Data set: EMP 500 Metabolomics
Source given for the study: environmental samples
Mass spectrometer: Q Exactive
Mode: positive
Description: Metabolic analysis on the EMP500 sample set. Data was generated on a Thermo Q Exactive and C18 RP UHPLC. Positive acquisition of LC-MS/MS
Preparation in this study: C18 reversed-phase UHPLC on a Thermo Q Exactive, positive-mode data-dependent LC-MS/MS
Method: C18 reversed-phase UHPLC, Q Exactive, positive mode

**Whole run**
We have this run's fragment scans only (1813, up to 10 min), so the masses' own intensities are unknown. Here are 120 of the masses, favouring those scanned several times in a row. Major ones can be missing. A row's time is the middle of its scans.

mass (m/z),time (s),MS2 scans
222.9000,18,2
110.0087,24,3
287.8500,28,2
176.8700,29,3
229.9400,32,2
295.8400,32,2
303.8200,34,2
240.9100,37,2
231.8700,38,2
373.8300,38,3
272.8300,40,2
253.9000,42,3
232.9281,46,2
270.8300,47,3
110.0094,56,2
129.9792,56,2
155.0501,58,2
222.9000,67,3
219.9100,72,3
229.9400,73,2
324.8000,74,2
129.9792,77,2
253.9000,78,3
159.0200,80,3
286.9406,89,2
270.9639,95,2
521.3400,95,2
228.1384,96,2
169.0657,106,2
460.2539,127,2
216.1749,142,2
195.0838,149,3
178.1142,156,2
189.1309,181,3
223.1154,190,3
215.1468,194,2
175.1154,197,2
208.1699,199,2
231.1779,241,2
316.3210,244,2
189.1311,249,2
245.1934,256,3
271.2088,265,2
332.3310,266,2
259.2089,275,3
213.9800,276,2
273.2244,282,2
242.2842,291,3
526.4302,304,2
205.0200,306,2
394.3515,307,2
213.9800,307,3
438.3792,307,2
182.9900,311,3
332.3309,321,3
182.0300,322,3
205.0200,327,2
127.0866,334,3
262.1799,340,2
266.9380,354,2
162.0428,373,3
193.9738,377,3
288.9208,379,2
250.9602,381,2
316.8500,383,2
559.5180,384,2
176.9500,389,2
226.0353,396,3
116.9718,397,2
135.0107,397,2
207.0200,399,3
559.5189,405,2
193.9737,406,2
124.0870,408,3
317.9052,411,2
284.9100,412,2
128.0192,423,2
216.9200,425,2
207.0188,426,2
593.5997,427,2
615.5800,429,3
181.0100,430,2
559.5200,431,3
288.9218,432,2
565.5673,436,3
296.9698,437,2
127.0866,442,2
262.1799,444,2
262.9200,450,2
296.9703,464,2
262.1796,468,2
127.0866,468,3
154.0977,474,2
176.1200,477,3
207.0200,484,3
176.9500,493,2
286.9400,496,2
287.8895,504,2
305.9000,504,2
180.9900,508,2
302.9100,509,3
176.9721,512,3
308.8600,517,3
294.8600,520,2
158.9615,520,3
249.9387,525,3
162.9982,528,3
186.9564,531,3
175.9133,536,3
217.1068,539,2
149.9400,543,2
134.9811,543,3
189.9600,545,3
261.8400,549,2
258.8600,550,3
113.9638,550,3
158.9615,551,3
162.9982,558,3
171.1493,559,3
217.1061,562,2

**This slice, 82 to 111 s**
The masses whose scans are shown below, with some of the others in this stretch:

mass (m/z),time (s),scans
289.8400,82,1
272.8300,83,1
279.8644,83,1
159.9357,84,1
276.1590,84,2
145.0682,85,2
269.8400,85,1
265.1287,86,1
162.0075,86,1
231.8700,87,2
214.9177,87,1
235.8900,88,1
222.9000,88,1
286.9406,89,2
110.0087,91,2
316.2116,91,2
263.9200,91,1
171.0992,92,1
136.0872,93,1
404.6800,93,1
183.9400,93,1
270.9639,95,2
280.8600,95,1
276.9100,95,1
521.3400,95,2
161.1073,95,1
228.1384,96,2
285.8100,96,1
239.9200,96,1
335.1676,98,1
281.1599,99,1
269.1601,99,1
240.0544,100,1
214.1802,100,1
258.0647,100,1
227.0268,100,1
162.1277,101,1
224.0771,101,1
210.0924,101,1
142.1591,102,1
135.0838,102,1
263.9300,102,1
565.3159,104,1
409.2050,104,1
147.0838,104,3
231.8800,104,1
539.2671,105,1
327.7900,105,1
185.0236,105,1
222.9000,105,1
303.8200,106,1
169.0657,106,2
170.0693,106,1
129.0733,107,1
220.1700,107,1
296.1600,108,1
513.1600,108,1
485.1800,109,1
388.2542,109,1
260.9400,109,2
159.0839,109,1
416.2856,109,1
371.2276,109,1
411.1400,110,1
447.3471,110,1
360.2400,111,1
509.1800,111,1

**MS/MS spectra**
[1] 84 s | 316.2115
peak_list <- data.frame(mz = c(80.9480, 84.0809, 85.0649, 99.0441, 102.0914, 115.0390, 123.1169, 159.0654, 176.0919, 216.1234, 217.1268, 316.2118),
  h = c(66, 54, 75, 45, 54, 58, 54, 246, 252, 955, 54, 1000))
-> [M+H]+ of C16H29NO5; best candidate, uncertain: COC(=O)CCC(=O)OCCN1C(C)(C)CC(O)CC1(C)C. Confidence 0.66.
Ranked candidates for C16H29NO5 [M+H]+:
- COC(=O)CCC(=O)OCCN1C(C)(C)CC(O)CC1(C)C (66%)
- C=C(CC(=O)OC)OOCCN1C(C)(C)CC(O)CC1(C)C (6%)
- COC(=O)CCC(=O)OCCN1C(C)(C)CCC(O)C1(C)C (3%)
- something else (25%)
Peaks:
- 84.0809 C5H10N+
- 85.0649 C5H9O+
- 99.0441 C5H7O2+
- 102.0914 C5H12NO+
- 115.0390 C5H7O3+
- 123.1169 C9H15+
- 159.0654 C7H11O4+
- 176.0919 C7H14NO4+
- 216.1234 C10H18NO4+
- 316.2118 precursor

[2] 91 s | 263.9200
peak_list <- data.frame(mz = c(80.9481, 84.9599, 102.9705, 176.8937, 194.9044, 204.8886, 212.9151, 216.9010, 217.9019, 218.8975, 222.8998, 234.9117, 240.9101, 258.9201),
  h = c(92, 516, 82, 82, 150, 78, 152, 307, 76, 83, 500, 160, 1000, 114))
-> Reads as inorganic or metal-containing ion. Confidence 0.80.

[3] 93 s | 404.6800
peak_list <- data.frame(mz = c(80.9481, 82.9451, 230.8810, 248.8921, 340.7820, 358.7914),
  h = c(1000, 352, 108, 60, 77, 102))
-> Reads as inorganic or metal-containing ion. Confidence 0.65.

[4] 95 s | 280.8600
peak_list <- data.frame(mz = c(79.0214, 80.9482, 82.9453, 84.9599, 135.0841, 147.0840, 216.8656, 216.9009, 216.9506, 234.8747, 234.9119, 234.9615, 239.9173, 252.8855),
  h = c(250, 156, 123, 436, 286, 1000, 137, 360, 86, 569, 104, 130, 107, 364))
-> Reads as inorganic or metal-containing ion. Confidence 0.80.

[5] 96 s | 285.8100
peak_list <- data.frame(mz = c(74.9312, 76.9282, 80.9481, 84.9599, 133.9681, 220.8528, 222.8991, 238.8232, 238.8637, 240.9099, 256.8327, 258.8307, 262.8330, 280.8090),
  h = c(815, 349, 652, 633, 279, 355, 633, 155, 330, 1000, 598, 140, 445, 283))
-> Reads as inorganic or metal-containing ion. Confidence 0.80.

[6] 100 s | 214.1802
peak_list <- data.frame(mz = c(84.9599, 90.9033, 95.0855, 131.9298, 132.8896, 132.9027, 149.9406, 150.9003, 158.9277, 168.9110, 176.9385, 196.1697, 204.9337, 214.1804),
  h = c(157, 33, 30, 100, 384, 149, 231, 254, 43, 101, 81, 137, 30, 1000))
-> Ion formula probably C12H24NO2+. Much of the strong signal is not assigned to this ion.

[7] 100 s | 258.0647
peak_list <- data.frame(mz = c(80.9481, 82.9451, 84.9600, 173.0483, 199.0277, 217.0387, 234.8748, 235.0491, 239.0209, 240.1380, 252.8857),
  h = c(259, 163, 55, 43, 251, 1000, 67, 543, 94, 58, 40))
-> Likely calcium adduct ion: CaC9H16NO5+. A better scan would help confirm this. Confidence 0.73.

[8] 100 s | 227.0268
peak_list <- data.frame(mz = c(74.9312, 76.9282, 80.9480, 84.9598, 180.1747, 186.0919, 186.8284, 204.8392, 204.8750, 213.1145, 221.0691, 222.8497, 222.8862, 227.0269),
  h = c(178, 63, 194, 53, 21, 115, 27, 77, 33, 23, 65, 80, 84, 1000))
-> Reads as inorganic or metal-containing ion. Confidence 0.80.

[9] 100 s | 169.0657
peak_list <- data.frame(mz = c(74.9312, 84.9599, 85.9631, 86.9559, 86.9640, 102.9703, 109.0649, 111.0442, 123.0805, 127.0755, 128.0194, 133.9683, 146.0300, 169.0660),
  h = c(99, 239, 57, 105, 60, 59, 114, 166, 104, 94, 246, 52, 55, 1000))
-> Ion formula probably C7H14NaOS+. Another ion of the same compound would help confirm this.

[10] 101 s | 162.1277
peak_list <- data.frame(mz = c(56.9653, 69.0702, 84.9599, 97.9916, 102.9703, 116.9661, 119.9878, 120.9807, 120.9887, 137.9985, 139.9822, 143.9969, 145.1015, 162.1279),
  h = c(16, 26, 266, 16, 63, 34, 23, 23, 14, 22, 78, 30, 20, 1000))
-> Reads as inorganic or metal-containing ion. Confidence 0.80.

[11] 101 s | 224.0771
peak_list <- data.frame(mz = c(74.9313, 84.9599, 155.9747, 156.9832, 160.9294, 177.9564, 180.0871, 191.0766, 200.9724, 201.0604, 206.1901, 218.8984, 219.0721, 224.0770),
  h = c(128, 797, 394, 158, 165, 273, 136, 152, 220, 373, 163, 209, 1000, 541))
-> Precursor loses CO2 to 180.0871.

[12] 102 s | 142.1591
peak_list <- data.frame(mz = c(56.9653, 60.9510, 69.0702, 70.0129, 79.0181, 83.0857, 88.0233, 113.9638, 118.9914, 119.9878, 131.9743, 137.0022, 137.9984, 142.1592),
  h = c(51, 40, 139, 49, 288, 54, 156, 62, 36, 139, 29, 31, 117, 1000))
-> Ion formula C9H20N+; adduct and structure open.

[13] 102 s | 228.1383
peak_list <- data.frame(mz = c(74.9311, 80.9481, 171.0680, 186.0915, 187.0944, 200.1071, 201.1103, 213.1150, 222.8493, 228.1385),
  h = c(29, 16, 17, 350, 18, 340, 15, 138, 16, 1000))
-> Ion formula C15H18NO+; adduct and structure open. Confidence 1.00.
Peaks:
- 186.0915 C12H12NO+
- 200.1071 C13H14NO+
- 213.1150 C14H15NO+•
- 228.1385 precursor

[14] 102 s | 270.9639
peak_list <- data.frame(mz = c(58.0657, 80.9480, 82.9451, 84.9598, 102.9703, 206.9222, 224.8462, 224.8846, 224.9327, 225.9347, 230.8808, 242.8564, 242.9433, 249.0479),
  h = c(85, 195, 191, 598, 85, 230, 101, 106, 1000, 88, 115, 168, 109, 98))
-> Reads as inorganic or metal-containing ion. Confidence 0.80.

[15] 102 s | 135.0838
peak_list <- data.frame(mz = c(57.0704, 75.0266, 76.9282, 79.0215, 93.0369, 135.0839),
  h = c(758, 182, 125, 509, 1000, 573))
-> Ion C6H15OS+, likely [M+H]+ of C6H14OS; structure open. Confidence 0.87.
Peaks:
- 57.0704 C4H9+
- 75.0266 C3H7S+
- 79.0215 C2H7OS+
- 93.0369 C3H9OS+
- 135.0839 precursor

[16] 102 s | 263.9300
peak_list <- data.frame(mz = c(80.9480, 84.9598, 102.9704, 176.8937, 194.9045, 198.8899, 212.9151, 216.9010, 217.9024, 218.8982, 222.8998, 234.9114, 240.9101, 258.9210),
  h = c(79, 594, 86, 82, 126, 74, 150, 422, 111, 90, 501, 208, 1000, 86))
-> Reads as inorganic or metal-containing ion. Confidence 0.80.

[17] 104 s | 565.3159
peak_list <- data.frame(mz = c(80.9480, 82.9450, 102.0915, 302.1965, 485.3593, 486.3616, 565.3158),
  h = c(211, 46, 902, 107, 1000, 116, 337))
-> Precursor loses SO3 to 485.3593.

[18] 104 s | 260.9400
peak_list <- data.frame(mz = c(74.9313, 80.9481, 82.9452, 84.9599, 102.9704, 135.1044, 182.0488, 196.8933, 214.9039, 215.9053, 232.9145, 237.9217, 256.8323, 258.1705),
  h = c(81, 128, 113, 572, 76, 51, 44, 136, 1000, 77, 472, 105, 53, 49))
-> Reads as inorganic or metal-containing ion. Confidence 0.80.

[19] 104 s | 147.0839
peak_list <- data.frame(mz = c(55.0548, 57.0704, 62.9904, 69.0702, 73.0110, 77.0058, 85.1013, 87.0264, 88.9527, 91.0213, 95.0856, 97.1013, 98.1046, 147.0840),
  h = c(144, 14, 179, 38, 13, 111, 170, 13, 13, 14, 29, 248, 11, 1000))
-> Ion C7H15OS+, likely [M+H]+ of C7H14OS; structure open. Confidence 0.84.
Peaks:
- 55.0548 C4H7+
- 57.0704 C4H9+
- 62.9904 CH3OS+
- 69.0702 C5H9+
- 73.0110 C3H5S+
- 77.0058 C2H5OS+
- 85.1013 C6H13+
- 87.0264 C4H7S+
- 91.0213 C3H7OS+
- 95.0856 C7H11+
- 97.1013 C7H13+
- 147.0840 precursor

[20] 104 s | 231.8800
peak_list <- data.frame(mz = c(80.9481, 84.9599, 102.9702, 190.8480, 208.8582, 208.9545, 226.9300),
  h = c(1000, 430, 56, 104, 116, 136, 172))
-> Reads as inorganic or metal-containing ion. Confidence 0.80.

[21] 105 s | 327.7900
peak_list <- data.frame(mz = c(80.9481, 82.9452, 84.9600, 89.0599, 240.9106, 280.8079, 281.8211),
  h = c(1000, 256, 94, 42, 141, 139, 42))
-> Reads as inorganic or metal-containing ion. Confidence 0.80.

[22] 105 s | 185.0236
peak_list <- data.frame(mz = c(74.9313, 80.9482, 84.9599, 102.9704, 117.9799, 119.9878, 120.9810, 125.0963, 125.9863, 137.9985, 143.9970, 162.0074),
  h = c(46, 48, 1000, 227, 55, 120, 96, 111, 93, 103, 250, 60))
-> Likely calcium adduct ion: CaC5H9N2O3+. Confidence 0.93.

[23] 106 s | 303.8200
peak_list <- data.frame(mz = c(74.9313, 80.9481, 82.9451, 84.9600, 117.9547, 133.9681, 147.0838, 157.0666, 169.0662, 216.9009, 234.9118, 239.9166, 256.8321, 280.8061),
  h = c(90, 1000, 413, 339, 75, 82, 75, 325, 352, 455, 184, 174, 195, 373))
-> Reads as inorganic or metal-containing ion. Confidence 0.80.

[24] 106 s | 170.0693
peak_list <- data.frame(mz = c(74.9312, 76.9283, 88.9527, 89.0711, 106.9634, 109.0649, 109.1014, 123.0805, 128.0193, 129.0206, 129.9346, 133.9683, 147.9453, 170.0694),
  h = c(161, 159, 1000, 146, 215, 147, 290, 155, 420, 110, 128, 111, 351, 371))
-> No annotation.

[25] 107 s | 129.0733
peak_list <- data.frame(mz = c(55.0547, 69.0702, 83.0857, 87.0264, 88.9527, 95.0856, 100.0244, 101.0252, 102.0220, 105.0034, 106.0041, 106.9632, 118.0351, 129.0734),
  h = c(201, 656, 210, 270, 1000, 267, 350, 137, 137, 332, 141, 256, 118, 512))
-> Ion formula probably C7H13S+.

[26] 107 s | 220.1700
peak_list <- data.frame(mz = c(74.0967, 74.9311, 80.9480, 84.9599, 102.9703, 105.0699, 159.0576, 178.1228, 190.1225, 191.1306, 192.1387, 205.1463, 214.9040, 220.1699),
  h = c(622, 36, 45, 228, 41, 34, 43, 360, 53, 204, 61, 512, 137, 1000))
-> Ion C14H22NO+, likely [M+H]+ of C14H21NO; structure open. Confidence 0.83.
Peaks:
- 74.0967 C4H12N+
- 105.0699 C8H9+
- 178.1228 C11H16NO+
- 190.1225 C12H16NO+
- 191.1306 C12H17NO+•
- 192.1387 C12H18NO+
- 205.1463 C13H19NO+•
- 220.1699 precursor

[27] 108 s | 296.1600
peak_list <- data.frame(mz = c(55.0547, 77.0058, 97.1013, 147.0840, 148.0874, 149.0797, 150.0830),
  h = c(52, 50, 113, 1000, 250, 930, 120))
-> No annotation.

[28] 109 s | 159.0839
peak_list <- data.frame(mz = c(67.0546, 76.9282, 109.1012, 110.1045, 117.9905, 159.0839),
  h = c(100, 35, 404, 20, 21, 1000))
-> Ion C8H15OS+, likely [M+H]+ of C8H14OS; structure open. Confidence 0.73.
Peaks:
- 67.0546 C5H7+
- 109.1012 C8H13+
- 159.0839 precursor

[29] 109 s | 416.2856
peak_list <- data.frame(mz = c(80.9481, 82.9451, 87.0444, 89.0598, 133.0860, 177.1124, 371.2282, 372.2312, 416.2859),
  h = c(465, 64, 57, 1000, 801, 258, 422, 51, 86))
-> Ion C18H42NO9+, likely [M+NH4]+ of C18H38O9; structure open. Confidence 0.82.
Ranked candidates for C18H38O9 [M+NH4]+:
- 3,6,9,12,15,18,21,24-octaoxahexacosan-1-ol, CCOCCOCCOCCOCCOCCOCCOCCOCCO (41%)
- something else (59%)
Peaks:
- 87.0444 C4H7O2+
- 89.0598 C4H9O2+
- 133.0860 C6H13O3+
- 177.1124 C8H17O4+
- 371.2282 C16H35O9+
- 416.2859 precursor

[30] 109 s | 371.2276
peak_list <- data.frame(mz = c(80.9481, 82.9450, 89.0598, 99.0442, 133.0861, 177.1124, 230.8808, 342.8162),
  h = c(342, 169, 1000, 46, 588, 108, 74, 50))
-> [M+H]+ of C16H34O9, probably Octaethylene glycol, OCCOCCOCCOCCOCCOCCOCCOCCO. Confidence 0.70. Likely class: Organooxygen compounds.
Ranked candidates for C16H34O9 [M+H]+:
- Octaethylene glycol, OCCOCCOCCOCCOCCOCCOCCOCCO (70%)
- something else (30%)
Peaks:
- 89.0598 C4H9O2+
- 99.0442 C5H7O2+
- 133.0861 C6H13O3+
- 177.1124 C8H17O4+

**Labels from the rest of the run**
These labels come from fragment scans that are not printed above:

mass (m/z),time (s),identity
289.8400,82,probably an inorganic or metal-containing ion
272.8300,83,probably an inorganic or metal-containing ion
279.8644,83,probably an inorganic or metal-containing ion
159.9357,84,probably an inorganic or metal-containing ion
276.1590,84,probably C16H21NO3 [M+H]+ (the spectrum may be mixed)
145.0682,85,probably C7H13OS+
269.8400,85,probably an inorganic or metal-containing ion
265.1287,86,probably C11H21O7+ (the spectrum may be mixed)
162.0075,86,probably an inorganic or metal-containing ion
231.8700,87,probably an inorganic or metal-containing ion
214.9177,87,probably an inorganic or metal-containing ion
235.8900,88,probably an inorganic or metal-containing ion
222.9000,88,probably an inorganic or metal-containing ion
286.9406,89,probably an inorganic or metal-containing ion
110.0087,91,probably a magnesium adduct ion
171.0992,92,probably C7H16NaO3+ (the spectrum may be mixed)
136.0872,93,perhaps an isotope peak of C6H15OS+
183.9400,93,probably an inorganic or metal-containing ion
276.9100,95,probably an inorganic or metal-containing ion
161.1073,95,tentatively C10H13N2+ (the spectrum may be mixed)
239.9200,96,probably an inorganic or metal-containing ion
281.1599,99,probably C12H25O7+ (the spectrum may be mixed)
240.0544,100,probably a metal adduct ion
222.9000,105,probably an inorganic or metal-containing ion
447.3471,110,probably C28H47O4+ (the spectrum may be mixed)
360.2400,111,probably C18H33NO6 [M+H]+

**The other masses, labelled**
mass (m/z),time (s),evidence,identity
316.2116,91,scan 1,"tentatively COC(=O)CCC(=O)OCCN1C(C)(C)CC(O)CC1(C)C, C16H29NO5 [M+H]+, usually a lab contaminant"
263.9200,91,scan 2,probably an inorganic or metal-containing ion
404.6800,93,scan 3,probably an inorganic or metal-containing ion
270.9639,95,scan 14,probably an inorganic or metal-containing ion
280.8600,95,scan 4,probably an inorganic or metal-containing ion
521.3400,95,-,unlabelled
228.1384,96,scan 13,C15H18NO+
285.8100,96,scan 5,probably an inorganic or metal-containing ion
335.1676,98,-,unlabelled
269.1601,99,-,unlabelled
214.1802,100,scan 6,tentatively C12H24NO2+ (the spectrum may be mixed)
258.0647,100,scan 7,probably a calcium adduct ion
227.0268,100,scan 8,probably an inorganic or metal-containing ion
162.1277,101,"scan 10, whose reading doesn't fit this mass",unlabelled
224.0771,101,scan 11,unlabelled
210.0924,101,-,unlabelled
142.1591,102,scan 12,probably C9H20N+
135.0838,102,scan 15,probably C6H14OS [M+H]+
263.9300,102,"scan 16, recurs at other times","probably an inorganic or metal-containing ion (perhaps background, or a peak's tail)"
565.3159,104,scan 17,unlabelled
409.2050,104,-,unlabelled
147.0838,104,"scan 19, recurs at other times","probably C7H14OS [M+H]+ (perhaps background, or a peak's tail)"
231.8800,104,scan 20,probably an inorganic or metal-containing ion
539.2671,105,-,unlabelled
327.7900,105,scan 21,probably an inorganic or metal-containing ion
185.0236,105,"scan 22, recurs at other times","probably a calcium adduct ion (perhaps background, or a peak's tail)"
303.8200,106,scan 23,probably an inorganic or metal-containing ion
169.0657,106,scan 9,tentatively C7H14NaOS+
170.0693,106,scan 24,unlabelled
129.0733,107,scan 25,tentatively C7H13S+
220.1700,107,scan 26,probably C14H21NO [M+H]+
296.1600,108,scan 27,unlabelled
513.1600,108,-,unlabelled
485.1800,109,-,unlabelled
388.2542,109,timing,"probably [M+NH4]+ of the molecule that gives 371.2276 (likely Octaethylene glycol), usually a lab contaminant"
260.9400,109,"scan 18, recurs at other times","probably an inorganic or metal-containing ion (perhaps background, or a peak's tail)"
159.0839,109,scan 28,probably C8H14OS [M+H]+
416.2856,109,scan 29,probably C18H38O9 [M+NH4]+
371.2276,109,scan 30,"likely Octaethylene glycol, C16H34O9 [M+H]+, usually a lab contaminant"
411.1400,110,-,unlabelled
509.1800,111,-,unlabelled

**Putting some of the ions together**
- At 109 s, 2 masses probably come from one molecule, likely Octaethylene glycol (C16H34O9), usually a lab contaminant: 371.2276 [M+H]+ and 388.2542 [M+NH4]+.